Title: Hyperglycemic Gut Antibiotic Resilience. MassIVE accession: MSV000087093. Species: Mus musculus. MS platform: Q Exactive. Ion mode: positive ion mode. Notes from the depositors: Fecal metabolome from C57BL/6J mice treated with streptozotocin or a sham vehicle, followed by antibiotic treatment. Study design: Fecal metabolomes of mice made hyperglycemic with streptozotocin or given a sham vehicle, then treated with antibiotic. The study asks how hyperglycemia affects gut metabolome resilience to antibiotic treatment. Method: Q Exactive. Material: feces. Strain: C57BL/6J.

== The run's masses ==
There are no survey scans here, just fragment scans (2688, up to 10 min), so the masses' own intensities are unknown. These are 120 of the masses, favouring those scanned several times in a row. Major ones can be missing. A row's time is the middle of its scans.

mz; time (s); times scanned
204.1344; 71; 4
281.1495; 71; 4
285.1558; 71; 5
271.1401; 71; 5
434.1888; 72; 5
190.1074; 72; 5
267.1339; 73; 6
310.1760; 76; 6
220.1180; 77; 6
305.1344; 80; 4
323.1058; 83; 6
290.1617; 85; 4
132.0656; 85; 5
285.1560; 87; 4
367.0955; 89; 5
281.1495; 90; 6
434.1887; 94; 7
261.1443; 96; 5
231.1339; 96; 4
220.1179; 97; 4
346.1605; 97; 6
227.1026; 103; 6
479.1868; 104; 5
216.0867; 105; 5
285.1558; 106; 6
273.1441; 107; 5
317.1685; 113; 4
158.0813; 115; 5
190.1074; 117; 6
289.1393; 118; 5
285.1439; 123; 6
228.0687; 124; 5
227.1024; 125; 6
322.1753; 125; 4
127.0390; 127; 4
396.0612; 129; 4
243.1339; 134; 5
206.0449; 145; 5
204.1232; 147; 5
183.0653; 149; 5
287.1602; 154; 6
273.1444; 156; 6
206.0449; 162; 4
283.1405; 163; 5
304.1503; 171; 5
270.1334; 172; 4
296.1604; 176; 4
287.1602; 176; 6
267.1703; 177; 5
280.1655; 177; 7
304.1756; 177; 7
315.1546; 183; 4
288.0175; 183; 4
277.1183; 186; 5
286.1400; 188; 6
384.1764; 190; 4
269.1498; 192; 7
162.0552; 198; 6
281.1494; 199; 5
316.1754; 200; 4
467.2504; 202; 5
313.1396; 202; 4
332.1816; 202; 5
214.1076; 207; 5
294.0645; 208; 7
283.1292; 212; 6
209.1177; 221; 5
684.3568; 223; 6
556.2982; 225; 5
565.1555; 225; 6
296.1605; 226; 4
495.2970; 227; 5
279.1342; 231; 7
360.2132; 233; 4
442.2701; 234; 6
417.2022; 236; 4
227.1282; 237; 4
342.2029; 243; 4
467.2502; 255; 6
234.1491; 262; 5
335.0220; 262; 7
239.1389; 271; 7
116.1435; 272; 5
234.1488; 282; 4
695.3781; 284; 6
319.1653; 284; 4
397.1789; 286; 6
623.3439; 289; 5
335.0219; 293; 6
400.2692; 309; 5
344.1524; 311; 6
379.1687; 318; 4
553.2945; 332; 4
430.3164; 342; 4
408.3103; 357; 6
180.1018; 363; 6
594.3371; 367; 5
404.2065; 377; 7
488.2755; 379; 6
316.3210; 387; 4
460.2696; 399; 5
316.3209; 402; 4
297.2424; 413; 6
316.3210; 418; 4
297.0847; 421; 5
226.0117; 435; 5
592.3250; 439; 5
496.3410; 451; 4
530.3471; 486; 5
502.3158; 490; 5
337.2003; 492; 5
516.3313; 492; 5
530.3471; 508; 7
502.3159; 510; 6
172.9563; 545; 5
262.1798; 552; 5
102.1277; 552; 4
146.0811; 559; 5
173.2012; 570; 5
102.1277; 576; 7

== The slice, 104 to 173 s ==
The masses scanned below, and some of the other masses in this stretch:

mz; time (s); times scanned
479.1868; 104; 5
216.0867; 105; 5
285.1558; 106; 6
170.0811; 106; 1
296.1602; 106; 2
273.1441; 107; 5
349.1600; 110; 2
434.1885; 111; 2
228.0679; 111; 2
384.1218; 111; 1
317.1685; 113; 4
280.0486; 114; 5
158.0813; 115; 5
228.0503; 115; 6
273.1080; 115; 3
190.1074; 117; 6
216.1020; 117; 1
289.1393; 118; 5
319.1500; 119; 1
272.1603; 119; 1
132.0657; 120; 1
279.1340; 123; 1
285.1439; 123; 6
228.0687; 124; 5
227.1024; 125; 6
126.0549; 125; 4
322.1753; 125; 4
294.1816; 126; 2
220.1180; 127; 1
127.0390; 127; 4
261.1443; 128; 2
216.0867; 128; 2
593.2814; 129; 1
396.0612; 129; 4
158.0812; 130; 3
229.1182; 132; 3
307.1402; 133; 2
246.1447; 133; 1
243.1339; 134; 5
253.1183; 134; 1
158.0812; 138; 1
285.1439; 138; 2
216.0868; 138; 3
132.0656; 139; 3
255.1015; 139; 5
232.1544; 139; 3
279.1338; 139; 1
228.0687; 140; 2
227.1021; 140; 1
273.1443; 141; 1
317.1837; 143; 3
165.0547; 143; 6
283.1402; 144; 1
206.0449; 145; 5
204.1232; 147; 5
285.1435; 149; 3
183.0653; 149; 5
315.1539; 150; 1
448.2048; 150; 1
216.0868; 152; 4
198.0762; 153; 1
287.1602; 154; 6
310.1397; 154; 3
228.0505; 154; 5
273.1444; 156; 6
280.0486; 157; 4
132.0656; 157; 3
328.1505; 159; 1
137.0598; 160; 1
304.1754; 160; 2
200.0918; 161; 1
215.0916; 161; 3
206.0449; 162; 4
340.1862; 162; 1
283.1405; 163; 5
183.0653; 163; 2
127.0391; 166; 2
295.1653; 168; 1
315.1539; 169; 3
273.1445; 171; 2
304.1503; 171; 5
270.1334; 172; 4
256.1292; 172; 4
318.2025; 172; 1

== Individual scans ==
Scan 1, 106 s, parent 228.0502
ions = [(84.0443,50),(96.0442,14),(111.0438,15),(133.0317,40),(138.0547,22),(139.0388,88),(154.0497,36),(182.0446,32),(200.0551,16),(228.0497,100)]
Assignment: Ion formula probably C9H10NO6+. (p = 0.76).
Fragment ions:
  84.0443 C4H6NO+
  96.0442 C5H6NO+
  111.0438 C6H7O2+
  138.0547 C7H8NO2+ (loss of C2H2O4)
  139.0388 C7H7O3+ (loss of C2H3NO3)
  154.0497 C7H8NO3+ (loss of C2H2O3)
  182.0446 C8H8NO4+ (loss of CH2O2)
  200.0551 C8H10NO5+ (loss of CO)
  228.0497 C9H10NO6+ precursor

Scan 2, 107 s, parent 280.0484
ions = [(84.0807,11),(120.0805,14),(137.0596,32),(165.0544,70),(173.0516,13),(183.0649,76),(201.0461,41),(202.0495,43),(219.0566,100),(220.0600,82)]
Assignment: Ion formula probably C9H14NO7S+. (p = 0.54).
Fragment ions:
  137.0596 C8H9O2+
  183.0649 C9H11O4+ (loss of H3NO3S)
  201.0461 C8H11NO3S+•

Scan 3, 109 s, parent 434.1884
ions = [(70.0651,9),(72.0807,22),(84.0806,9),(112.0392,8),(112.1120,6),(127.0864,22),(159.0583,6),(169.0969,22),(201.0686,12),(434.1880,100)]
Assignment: Ion C17H32N5O4S2+, likely [M+H]+ of C17H31N5O4S2; structure open. (p = 0.84). Class: Carboxylic acids and derivatives.
Fragment ions:
  70.0651 C4H8N+
  72.0807 C4H10N+
  84.0806 C5H10N+
  112.0392 C5H6NO2+
  112.1120 C7H14N+
  127.0864 C6H11N2O+
  159.0583 C6H11N2OS+
  169.0969 C8H13N2O2+
  201.0686 C8H13N2O2S+
  434.1880 C17H32N5O4S2+ precursor

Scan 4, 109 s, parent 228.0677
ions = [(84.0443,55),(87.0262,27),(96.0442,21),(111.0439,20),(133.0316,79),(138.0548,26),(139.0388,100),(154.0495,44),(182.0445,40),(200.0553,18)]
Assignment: Ion formula probably C10H14NO3S+. A better scan would help confirm this. (p = 0.71).
Candidates for C10H14NO3S [M]+, with the chance of each:
  CSCCC(C(=O)O)[n+]1cccc(O)c1 (in silico), p=0.13
  something else, p=0.87
Fragment ions:
  84.0443 C4H6NO+
  87.0262 C4H7S+
  96.0442 C5H6NO+
  111.0439 C6H7O2+
  133.0316 C5H9O2S+ (loss of C5H5NO)
  138.0548 C7H8NO2+ (loss of C3H6OS)
  139.0388 C7H7O3+ (loss of C3H7NS)
  154.0495 C7H8NO3+ (loss of C3H6S)

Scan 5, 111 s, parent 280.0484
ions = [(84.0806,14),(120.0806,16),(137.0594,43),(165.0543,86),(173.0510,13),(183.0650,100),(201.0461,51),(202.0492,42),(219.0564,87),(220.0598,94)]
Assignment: Ion formula probably C9H14NO7S+. (p = 0.54).
Fragment ions:
  137.0594 C8H9O2+
  183.0650 C9H11O4+ (loss of H3NO3S)
  201.0461 C8H11NO3S+•

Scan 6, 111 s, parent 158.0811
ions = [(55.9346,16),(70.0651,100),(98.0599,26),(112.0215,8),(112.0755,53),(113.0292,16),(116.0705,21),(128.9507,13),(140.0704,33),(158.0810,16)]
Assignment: Likely N-acetylproline, CC(=O)N1CCCC1C(=O)O (C7H11NO3, [M+H]+). (p = 0.83). Class: Carboxylic acids and derivatives.
Candidates for C7H11NO3 [M+H]+, with the chance of each:
  N-acetylproline, CC(=O)N1CCCC1C(=O)O, p=0.83
  something else, p=0.17
Fragment ions:
  70.0651 C4H8N+ pyrrolinium (proline/pyrrolidine immonium)
  98.0599 C5H8NO+ (loss of C2H4O2)
  112.0755 C6H10NO+ (loss of CH2O2)
  116.0705 C5H10NO2+ (loss of C2H2O)
  140.0704 C7H10NO2+ (loss of H2O)
  158.0810 C7H12NO3+ precursor

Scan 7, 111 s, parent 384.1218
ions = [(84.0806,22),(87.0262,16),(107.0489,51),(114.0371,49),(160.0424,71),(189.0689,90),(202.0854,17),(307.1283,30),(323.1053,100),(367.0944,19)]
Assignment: Ion C16H22N3O6S+, likely [M+H]+ of C16H21N3O6S; structure open. (p = 0.80). Class: Carboxylic acids and derivatives.
Candidates for C16H21N3O6S [M+H]+, with the chance of each:
  amoxicilloic acid, CC1(C)SC(C(NC(=O)C(N)c2ccc(O)cc2)C(=O)O)NC1C(=O)O, p=0.50
  CC(C)(S)C(N=CC(NC(=O)C(N)c1ccc(O)cc1)C(=O)O)C(=O)O, p=0.04
  something else, p=0.46
Fragment ions:
  84.0806 C5H10N+
  87.0262 C4H7S+
  107.0489 C7H7O+
  114.0371 C5H8NS+
  160.0424 C6H10NO2S+
  202.0854 C12H12NO2+
  307.1283 C15H19N2O5+ (loss of CH3NOS)
  323.1053 C15H19N2O4S+ (loss of CH3NO2)
  367.0944 C16H19N2O6S+ (loss of NH3)

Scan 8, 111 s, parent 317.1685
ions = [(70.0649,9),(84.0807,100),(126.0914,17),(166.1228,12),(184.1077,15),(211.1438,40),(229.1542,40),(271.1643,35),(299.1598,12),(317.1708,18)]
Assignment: Ion formula probably C14H25N2O6+. (p = 0.72).
Fragment ions:
  70.0649 C4H8N+
  84.0807 C5H10N+
  126.0914 C7H12NO+
  166.1228 C10H16NO+
  211.1438 C11H19N2O2+
  229.1542 C11H21N2O3+ (loss of C3H4O3)
  271.1643 C13H23N2O4+ (loss of CH2O2)
  299.1598 C14H23N2O5+ (loss of H2O)
  317.1708 C14H25N2O6+ precursor

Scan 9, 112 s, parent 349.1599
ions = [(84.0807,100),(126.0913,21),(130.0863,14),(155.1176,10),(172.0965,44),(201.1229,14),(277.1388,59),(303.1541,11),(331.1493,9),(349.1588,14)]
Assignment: Ion C14H25N2O8+, likely [M+H]+ of C14H24N2O8; structure open. (p = 0.97). Class: Carboxylic acids and derivatives.
Fragment ions:
  84.0807 C5H10N+
  126.0913 C7H12NO+
  130.0863 C6H12NO2+
  155.1176 C8H15N2O+
  172.0965 C8H14NO3+
  201.1229 C9H17N2O3+
  277.1388 C11H21N2O6+ (loss of C3H4O2)
  303.1541 C13H23N2O6+ (loss of CH2O2)
  331.1493 C14H23N2O7+ (loss of H2O)
  349.1588 C14H25N2O8+ precursor

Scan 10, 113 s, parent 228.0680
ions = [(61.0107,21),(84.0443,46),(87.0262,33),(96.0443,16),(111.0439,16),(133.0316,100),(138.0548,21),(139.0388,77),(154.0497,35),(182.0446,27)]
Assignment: Ion formula probably C10H14NO3S+. A better scan would help confirm this. (p = 0.81).
Candidates for C10H14NO3S [M]+, with the chance of each:
  CSCCC(C(=O)O)[n+]1cccc(O)c1 (in silico), p=0.15
  something else, p=0.85
Fragment ions:
  61.0107 C2H5S+
  84.0443 C4H6NO+
  87.0262 C4H7S+
  96.0443 C5H6NO+
  111.0439 C6H7O2+
  133.0316 C5H9O2S+ (loss of C5H5NO)
  138.0548 C7H8NO2+ (loss of C3H6OS)
  139.0388 C7H7O3+ (loss of C3H7NS)
  154.0497 C7H8NO3+ (loss of C3H6S)

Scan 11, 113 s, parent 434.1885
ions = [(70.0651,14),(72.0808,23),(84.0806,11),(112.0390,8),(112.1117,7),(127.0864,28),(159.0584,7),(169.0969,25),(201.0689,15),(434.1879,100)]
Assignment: Ion formula probably C17H32N5O4S2+. (p = 0.64).
Fragment ions:
  70.0651 C4H8N+
  72.0808 C4H10N+
  84.0806 C5H10N+
  112.0390 C5H6NO2+
  112.1117 C7H14N+
  127.0864 C6H11N2O+
  159.0584 C6H11N2OS+
  169.0969 C8H13N2O2+
  434.1879 C17H32N5O4S2+ precursor

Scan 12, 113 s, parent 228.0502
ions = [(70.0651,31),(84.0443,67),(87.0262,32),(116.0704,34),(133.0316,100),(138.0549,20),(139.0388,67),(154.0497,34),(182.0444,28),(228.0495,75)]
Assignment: Ion formula probably C9H10NO6+. (p = 0.76).
Fragment ions:
  84.0443 C4H6NO+
  138.0549 C7H8NO2+ (loss of C2H2O4)
  139.0388 C7H7O3+ (loss of C2H3NO3)
  154.0497 C7H8NO3+ (loss of C2H2O3)
  182.0444 C8H8NO4+ (loss of CH2O2)
  228.0495 C9H10NO6+ precursor

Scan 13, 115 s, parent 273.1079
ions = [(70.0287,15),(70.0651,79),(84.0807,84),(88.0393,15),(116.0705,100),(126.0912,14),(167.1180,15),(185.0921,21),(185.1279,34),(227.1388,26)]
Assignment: Ion C11H17N2O6+, likely [M+H]+ of C11H16N2O6; structure open. (p = 1.00). Class: Carboxylic acids and derivatives.
Candidates for C11H16N2O6 [M+H]+, with the chance of each:
  CC(=O)NC(CC(=O)N1CCCC1C(=O)O)C(=O)O (in silico), p=0.06
  CC(=O)NC(CC(=O)O)C(=O)N1CCCC1C(=O)O (in silico), p=0.04
  something else, p=0.90
Fragment ions:
  70.0287 C3H4NO+
  70.0651 C4H8N+
  84.0807 C5H10N+
  88.0393 C3H6NO2+
  116.0705 C5H10NO2+
  126.0912 C7H12NO+
  167.1180 C9H15N2O+
  185.0921 C8H13N2O3+ (loss of C3H4O3)
  185.1279 C9H17N2O2+ (loss of C2O4)

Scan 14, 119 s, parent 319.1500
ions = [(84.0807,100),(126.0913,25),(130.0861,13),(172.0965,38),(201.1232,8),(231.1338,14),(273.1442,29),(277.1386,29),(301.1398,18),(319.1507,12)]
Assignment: Ion C13H23N2O7+, likely [M+H]+ of C13H22N2O7; structure open. (p = 1.00). Class: Carboxylic acids and derivatives.
Candidates for C13H22N2O7 [M+H]+, with the chance of each:
  CC(=O)NC(CCCCNC(CCC(=O)O)C(=O)O)C(=O)O (in silico), p=0.18
  something else, p=0.82
Fragment ions:
  84.0807 C5H10N+
  126.0913 C7H12NO+
  130.0861 C6H12NO2+
  172.0965 C8H14NO3+
  201.1232 C9H17N2O3+
  231.1338 C10H19N2O4+ (loss of C3H4O3)
  273.1442 C12H21N2O5+ (loss of CH2O2)
  277.1386 C11H21N2O6+ (loss of C2H2O)
  301.1398 C13H21N2O6+ (loss of H2O)
  319.1507 C13H23N2O7+ precursor

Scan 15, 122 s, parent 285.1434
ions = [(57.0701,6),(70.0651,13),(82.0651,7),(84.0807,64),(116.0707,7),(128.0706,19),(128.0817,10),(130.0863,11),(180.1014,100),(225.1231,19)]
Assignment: Composition C13H21N2O5+; not identified further. (p = 1.00). Class: Carboxylic acids and derivatives.
Fragment ions:
  57.0701 C4H9+
  70.0651 C4H8N+
  82.0651 C5H8N+
  84.0807 C5H10N+
  116.0707 C5H10NO2+
  128.0706 C6H10NO2+
  130.0863 C6H12NO2+
  180.1014 C10H14NO2+
  225.1231 C11H17N2O3+ (loss of C2H4O2)

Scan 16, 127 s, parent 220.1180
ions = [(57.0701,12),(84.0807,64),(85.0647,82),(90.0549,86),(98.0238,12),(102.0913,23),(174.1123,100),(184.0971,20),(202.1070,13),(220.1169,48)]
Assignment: Ion C9H18NO5+, likely [M+H]+ of C9H17NO5; structure open. (p = 0.97). Class: Carboxylic acids and derivatives.
Fragment ions:
  57.0701 C4H9+
  84.0807 C5H10N+
  85.0647 C5H9O+
  90.0549 C3H8NO2+
  98.0238 C4H4NO2+
  102.0913 C5H12NO+
  174.1123 C8H16NO3+ (loss of CH2O2)
  184.0971 C9H14NO3+ (loss of 2 H2O)
  202.1070 C9H16NO4+ (loss of H2O)
  220.1169 C9H18NO5+ precursor

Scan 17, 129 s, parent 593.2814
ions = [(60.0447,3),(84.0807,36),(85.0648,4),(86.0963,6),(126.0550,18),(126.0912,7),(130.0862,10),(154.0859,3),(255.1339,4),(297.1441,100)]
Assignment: Ion C28H41N4O10+, likely [2M+H]+ of C14H20N2O5; structure open. (p = 0.89). Class: Carboxylic acids and derivatives. Another ion of the same compound would help confirm this.
Fragment ions:
  84.0807 C5H10N+
  85.0648 C5H9O+
  86.0963 C5H12N+
  126.0550 C6H8NO2+
  126.0912 C7H12NO+
  130.0862 C6H12NO2+
  255.1339 C12H19N2O4+
  297.1441 C14H21N2O5+

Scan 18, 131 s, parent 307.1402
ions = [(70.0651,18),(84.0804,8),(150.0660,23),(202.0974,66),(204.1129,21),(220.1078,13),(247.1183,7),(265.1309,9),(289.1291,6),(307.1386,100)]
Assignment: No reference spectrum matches. Formula candidates: C14H19N4O4+ 0.85. Top candidate: [M+H]+ of C14H18N4O4. If C14H19N4O4+: fragment formulas: 289.1291 C14H17N4O3+, 247.1183 C12H15N4O2+, 220.1078 C11H14N3O2+, 204.1129 C11H14N3O+, 202.0974 C11H12N3O+, 150.0660 C7H8N3O+, 84.0804 C5H10N+, 70.0651 C4H8N+. Mass differences fit C2H4O2 to 247.1183.

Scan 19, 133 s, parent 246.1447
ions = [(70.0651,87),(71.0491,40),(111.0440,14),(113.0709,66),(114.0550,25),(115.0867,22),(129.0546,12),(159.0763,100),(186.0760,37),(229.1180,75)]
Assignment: Ion C10H20N3O4+, likely [M+H]+ of C10H19N3O4; structure open. (p = 0.87). Class: Carboxylic acids and derivatives.
Fragment ions:
  70.0651 C4H8N+
  71.0491 C4H7O+
  111.0440 C6H7O2+
  113.0709 C5H9N2O+
  114.0550 C5H8NO2+
  115.0867 C5H11N2O+
  129.0546 C6H9O3+
  159.0763 C6H11N2O3+ (loss of C4H9NO)
  186.0760 C8H12NO4+ (loss of C2H8N2)
  229.1180 C10H17N2O4+ (loss of NH3)

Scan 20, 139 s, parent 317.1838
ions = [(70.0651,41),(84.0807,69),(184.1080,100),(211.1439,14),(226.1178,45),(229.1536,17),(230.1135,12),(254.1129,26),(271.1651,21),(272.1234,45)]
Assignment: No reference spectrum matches. Formula: undetermined. Fragments with one fitting formula: 84.0807 C5H10N+, 70.0651 C4H8N+. Possible markers: 84.0807 (lysine or pipecolate immonium), 70.0651 (proline immonium).

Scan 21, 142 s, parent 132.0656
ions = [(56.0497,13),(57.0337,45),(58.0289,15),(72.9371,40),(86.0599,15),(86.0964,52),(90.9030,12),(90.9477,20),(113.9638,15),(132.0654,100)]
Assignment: Ion C5H10NO3+, likely [M+H]+ of C5H9NO3; structure open.

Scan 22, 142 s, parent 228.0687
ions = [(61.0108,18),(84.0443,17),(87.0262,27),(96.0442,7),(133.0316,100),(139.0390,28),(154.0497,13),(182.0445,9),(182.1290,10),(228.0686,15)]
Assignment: Ion formula probably C10H14NO3S+. (p = 0.83).
Candidates for C10H14NO3S [M]+, with the chance of each:
  CSCCC(C(=O)O)[n+]1cccc(O)c1 (in silico), p=0.21
  something else, p=0.79
Fragment ions:
  61.0108 C2H5S+
  84.0443 C4H6NO+
  87.0262 C4H7S+
  96.0442 C5H6NO+
  133.0316 C5H9O2S+ (loss of C5H5NO)
  139.0390 C7H7O3+ (loss of C3H7NS)
  154.0497 C7H8NO3+ (loss of C3H6S)
  228.0686 C10H14NO3S+ precursor

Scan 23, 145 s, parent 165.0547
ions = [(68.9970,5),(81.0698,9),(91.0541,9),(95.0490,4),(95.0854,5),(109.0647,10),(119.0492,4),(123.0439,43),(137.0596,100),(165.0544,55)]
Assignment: Composition C9H9O3+; not identified further. (p = 1.00).
Fragment ions:
  68.9970 C3HO2+ (loss of C6H8O)
  81.0698 C6H9+ (loss of C3O3)
  91.0541 C7H7+ (loss of C2H2O3)
  109.0647 C7H9O+ (loss of C2O2)
  123.0439 C7H7O2+ (loss of C2H2O)
  137.0596 C8H9O2+ (loss of CO)
  165.0544 C9H9O3+ precursor

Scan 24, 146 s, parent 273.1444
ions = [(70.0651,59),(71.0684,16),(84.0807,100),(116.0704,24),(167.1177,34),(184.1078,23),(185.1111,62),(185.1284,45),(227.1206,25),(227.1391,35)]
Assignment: Ion C12H21N2O5+, likely [M+H]+ of C12H20N2O5; structure open. (p = 0.82). Class: Carboxylic acids and derivatives.
Candidates for C12H20N2O5 [M+H]+, with the chance of each:
  2-acetamido-6-(4-hydroxy-2-oxopyrrolidin-1-yl)hexanoic acid, CC(=O)NC(CCCCN1CC(O)CC1=O)C(=O)O, p=0.50
  something else, p=0.50
Fragment ions:
  70.0651 C4H8N+
  84.0807 C5H10N+
  116.0704 C5H10NO2+
  167.1177 C9H15N2O+
  185.1284 C9H17N2O2+ (loss of C3H4O3)
  227.1391 C11H19N2O3+ (loss of CH2O2)

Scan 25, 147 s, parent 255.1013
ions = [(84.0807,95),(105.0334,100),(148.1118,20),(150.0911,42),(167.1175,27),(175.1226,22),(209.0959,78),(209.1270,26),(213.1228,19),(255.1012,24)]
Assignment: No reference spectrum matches. Formula: undetermined. Mass differences fit CH2O2 to 209.0959. Fragments with one fitting formula: 150.0911 C9H12NO+, 148.1118 C10H14N+, 84.0807 C5H10N+. Possible markers: 84.0807 (lysine or pipecolate immonium).

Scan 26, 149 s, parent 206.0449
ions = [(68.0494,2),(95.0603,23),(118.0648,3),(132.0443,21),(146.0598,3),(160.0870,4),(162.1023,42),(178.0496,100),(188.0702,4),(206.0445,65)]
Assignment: Ion C10H8NO4+, likely [M+H]+ of C10H7NO4; structure open. A better scan would help confirm this. (p = 0.78).
Candidates for C10H7NO4 [M+H]+, with the chance of each:
  xanthurenic acid, O=C(O)c1cc(O)c2cccc(O)c2n1, p=0.30
  something else, p=0.70
Fragment ions:
  132.0443 C8H6NO+ (loss of C2H2O3)
  178.0496 C9H8NO3+ (loss of CO)
  206.0445 C10H8NO4+ precursor

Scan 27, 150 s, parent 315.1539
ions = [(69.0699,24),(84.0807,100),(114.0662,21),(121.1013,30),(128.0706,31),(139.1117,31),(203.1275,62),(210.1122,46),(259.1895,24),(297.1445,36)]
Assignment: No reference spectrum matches. Formula candidates: C14H23N2O6+ 0.63. Top candidate: [M+H]+ of C14H22N2O6. If C14H23N2O6+: peaks explained: 297.1445 C14H21N2O5+, 210.1122 C11H16NO3+, 203.1275 C10H19O4+, 139.1117 C9H15O+, 128.0706 C6H10NO2+, 121.1013 C9H13+, 84.0807 C5H10N+, 69.0699 C5H9+.

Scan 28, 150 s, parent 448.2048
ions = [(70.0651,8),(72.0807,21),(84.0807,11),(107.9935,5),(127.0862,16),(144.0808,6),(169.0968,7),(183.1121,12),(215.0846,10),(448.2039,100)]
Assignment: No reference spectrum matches. Formula candidates: C26H30N3O2S+ 0.57. Top candidate: [M+H]+ of C26H29N3O2S. If C26H30N3O2S+: assigned product ions: 183.1121 C9H15N2O2+, 169.0968 C8H13N2O2+, 144.0808 C10H10N+, 127.0862 C6H11N2O+, 84.0807 C5H10N+, 72.0807 C4H10N+, 70.0651 C4H8N+.

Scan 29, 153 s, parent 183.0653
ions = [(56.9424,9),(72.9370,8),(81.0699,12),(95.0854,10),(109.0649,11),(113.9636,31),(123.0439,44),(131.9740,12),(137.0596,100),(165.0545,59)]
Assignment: Composition C9H11O4+; not identified further. (p = 1.00).
Fragment ions:
  81.0699 C6H9+
  95.0854 C7H11+ (loss of C2O4)
  109.0649 C7H9O+ (loss of C2H2O3)
  123.0439 C7H7O2+ (loss of C2H4O2)
  137.0596 C8H9O2+ (loss of CH2O2)
  165.0545 C9H9O3+ (loss of H2O)

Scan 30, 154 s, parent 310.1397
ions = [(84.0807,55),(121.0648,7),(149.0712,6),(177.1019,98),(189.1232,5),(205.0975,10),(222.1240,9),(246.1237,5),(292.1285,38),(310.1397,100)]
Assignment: Composition C14H20N3O5+; not identified further. (p = 0.98).
Fragment ions:
  84.0807 C5H10N+
  121.0648 C8H9O+
  149.0712 C8H9N2O+
  177.1019 C10H13N2O+
  189.1232 C8H17N2O3+
  205.0975 C11H13N2O2+
  222.1240 C11H16N3O2+ (loss of C3H4O3)
  246.1237 C13H16N3O2+ (loss of CH2O2 + H2O)
  292.1285 C14H18N3O4+ (loss of H2O)
  310.1397 C14H20N3O5+ precursor

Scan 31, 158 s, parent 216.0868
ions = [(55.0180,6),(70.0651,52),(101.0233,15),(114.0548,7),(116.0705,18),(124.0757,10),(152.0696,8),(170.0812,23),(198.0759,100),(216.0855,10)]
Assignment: Likely Succinyl-L-proline, O=C(O)CCC(=O)N1CCCC1C(=O)O (C9H13NO5, [M+H]+). (p = 0.76). Class: Carboxylic acids and derivatives.
Candidates for C9H13NO5 [M+H]+, with the chance of each:
  Succinyl-L-proline, O=C(O)CCC(=O)N1CCCC1C(=O)O, p=0.76
  something else, p=0.24
Fragment ions:
  55.0180 C3H3O+
  70.0651 C4H8N+ pyrrolinium (proline/pyrrolidine immonium)
  101.0233 C4H5O3+ (piece *C(=O)CCC(=O)O)
  114.0548 C5H8NO2+ (piece *N1CCCC1C(=O)O)
  116.0705 C5H10NO2+ (piece *N1CCCC1C(=O)O)
  124.0757 C7H10NO+ (loss of C2H4O4)
  152.0696 C8H10NO2+ (loss of CH2O2 + H2O)
  170.0812 C8H12NO3+ (loss of CH2O2)
  198.0759 C9H12NO4+ (loss of H2O)
  216.0855 C9H14NO5+ precursor

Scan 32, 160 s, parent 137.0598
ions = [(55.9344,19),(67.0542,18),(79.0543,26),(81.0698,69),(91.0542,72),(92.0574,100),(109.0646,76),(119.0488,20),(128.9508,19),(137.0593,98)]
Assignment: Composition C8H9O2+; not identified further. (p = 1.00).
Fragment ions:
  67.0542 C5H7+ (loss of C3H2O2)
  79.0543 C6H7+ (loss of C2H2O2)
  81.0698 C6H9+ (loss of C2O2)
  91.0542 C7H7+ (loss of CH2O2)
  109.0646 C7H9O+ (loss of CO)
  119.0488 C8H7O+ (loss of H2O)
  137.0593 C8H9O2+ precursor

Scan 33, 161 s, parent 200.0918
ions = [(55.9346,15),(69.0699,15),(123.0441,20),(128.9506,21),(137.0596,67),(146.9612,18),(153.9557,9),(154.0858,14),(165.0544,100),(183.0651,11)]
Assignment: Ion formula probably C9H14NO4+. (p = 0.76).
Fragment ions:
  69.0699 C5H9+
  123.0441 C7H7O2+ (loss of C2H7NO2)
  137.0596 C8H9O2+ (loss of CH5NO2)
  154.0858 C8H12NO2+ (loss of CH2O2)
  165.0544 C9H9O3+ (loss of H2O + NH3)
  183.0651 C9H11O4+ (loss of NH3)

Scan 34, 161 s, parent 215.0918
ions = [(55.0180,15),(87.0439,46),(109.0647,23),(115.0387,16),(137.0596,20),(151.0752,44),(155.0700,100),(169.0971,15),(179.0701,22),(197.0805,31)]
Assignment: Level 4: C10H14O5 | [M+H]+.
Fragment ions:
  55.0180 C3H3O+
  87.0439 C4H7O2+
  109.0647 C7H9O+
  115.0387 C5H7O3+
  137.0596 C8H9O2+ (loss of C2H6O3)
  151.0752 C9H11O2+ (loss of CH2O2 + H2O)
  155.0700 C8H11O3+ (loss of C2H4O2)
  179.0701 C10H11O3+ (loss of 2 H2O)
  197.0805 C10H13O4+ (loss of H2O)

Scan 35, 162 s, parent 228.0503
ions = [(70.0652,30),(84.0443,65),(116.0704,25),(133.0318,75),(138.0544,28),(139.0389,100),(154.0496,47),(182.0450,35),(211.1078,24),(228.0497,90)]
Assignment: Ion formula probably C9H10NO6+. (p = 0.76).
Fragment ions:
  84.0443 C4H6NO+
  138.0544 C7H8NO2+ (loss of C2H2O4)
  139.0389 C7H7O3+ (loss of C2H3NO3)
  154.0496 C7H8NO3+ (loss of C2H2O3)
  182.0450 C8H8NO4+ (loss of CH2O2)
  228.0497 C9H10NO6+ precursor

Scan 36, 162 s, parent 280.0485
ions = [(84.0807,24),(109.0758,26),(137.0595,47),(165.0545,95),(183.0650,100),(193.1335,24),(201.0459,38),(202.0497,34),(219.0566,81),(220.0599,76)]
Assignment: Ion formula probably C9H14NO7S+. (p = 0.54).
Fragment ions:
  137.0595 C8H9O2+
  183.0650 C9H11O4+ (loss of H3NO3S)
  201.0459 C8H11NO3S+•

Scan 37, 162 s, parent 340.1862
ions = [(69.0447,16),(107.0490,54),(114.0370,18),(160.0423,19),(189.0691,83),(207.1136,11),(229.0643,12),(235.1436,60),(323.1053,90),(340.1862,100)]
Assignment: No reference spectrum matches. Formula: undetermined. Fragments with one fitting formula: 107.0490 C7H7O+, 69.0447 C3H5N2+.

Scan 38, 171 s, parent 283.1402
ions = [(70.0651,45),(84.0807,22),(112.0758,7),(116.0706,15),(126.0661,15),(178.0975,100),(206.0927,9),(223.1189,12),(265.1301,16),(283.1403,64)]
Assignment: Ion formula probably C12H19N4O4+. (p = 0.83). Class: Carboxylic acids and derivatives.
Fragment ions:
  70.0651 C4H8N+
  84.0807 C5H10N+
  112.0758 C6H10NO+
  116.0706 C5H10NO2+
  126.0661 C5H8N3O+
  178.0975 C9H12N3O+
  206.0927 C10H12N3O2+ (loss of C2H7NO2)
  223.1189 C10H15N4O2+ (loss of C2H4O2)
  265.1301 C12H17N4O3+ (loss of H2O)
  283.1403 C12H19N4O4+ precursor

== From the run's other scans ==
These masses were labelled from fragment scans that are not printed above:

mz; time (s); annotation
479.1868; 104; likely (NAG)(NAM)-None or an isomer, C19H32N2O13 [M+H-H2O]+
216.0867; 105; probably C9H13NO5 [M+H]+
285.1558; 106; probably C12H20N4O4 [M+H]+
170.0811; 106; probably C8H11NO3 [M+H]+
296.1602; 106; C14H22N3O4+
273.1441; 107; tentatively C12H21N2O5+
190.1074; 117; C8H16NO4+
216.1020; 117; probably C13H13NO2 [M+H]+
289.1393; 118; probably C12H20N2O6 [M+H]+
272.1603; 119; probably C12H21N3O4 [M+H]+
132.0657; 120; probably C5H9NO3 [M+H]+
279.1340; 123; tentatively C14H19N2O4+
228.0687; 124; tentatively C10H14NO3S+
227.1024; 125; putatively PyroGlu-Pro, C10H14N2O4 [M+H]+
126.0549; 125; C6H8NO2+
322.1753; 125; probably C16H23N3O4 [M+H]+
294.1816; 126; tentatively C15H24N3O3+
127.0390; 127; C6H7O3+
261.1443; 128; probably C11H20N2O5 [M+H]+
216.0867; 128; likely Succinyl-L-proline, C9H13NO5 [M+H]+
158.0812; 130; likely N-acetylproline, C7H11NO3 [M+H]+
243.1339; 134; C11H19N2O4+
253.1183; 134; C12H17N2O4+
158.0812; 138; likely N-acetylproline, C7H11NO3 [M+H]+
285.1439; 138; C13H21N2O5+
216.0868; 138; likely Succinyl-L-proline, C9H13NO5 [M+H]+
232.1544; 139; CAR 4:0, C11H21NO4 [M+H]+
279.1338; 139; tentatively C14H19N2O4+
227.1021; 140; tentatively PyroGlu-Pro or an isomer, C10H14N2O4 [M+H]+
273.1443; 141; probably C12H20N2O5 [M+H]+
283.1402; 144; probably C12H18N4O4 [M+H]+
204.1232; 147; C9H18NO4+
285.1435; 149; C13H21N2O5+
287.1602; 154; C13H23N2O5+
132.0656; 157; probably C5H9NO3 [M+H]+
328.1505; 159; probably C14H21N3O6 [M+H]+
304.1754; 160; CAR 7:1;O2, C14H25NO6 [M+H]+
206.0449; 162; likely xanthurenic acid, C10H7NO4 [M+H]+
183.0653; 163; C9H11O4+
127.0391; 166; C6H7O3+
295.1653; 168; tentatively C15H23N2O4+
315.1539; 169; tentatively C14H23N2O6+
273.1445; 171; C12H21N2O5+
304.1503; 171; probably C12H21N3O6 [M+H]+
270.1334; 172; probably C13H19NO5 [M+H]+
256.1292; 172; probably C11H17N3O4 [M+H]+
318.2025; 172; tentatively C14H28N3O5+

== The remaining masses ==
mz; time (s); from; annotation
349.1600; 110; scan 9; probably C14H24N2O8 [M+H]+
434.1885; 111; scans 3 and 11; probably C17H31N5O4S2 [M+H]+
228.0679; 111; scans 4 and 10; tentatively C10H14NO3S+
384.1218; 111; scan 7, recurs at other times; probably C16H21N3O6S [M+H]+ (perhaps background, or a peak's tail)
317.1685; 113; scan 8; tentatively C14H25N2O6+
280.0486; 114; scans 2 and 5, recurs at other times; tentatively C9H14NO7S+ (perhaps background, or a peak's tail)
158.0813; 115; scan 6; likely N-acetylproline, C7H11NO3 [M+H]+
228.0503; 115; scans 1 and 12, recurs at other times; tentatively C9H10NO6+ (perhaps background, or a peak's tail)
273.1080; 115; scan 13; probably C11H16N2O6 [M+H]+
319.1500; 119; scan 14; probably C13H22N2O7 [M+H]+
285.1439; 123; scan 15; C13H21N2O5+
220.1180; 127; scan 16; probably C9H17NO5 [M+H]+
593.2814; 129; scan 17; probably C14H20N2O5 [2M+H]+
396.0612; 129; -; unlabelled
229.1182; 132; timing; probably [M+H-NH3]+ of the molecule that gives 246.1447 (C10H19N3O4)
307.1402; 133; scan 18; unlabelled
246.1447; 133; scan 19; probably C10H19N3O4 [M+H]+
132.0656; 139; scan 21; probably C5H9NO3 [M+H]+
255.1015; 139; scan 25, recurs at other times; unlabelled (perhaps background, or a peak's tail)
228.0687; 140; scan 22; tentatively C10H14NO3S+
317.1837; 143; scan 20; unlabelled
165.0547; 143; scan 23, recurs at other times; C9H9O3+ (perhaps background, or a peak's tail)
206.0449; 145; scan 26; probably C10H7NO4 [M+H]+
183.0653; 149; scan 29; C9H11O4+
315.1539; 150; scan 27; unlabelled
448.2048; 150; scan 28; unlabelled
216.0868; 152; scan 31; likely Succinyl-L-proline, C9H13NO5 [M+H]+
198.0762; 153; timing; probably [M+H-H2O]+ of the molecule that gives 216.0868 (likely Succinyl-L-proline)
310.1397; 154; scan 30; C14H20N3O5+
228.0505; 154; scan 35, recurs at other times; tentatively C9H10NO6+ (perhaps background, or a peak's tail)
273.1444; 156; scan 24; probably C12H20N2O5 [M+H]+
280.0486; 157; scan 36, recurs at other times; tentatively C9H14NO7S+ (perhaps background, or a peak's tail)
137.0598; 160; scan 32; C8H9O2+
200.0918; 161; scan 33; tentatively C9H14NO4+
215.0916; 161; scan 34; probably C10H14O5 [M+H]+
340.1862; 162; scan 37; unlabelled
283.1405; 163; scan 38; tentatively C12H19N4O4+

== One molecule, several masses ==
- At 133 s, 2 masses probably come from one molecule, C10H19N3O4: 246.1447 [M+H]+ and 229.1182 [M+H-NH3]+.
- At 152 s, 2 masses probably come from one molecule, likely Succinyl-L-proline (C9H13NO5): 216.0868 [M+H]+ and 198.0762 [M+H-H2O]+.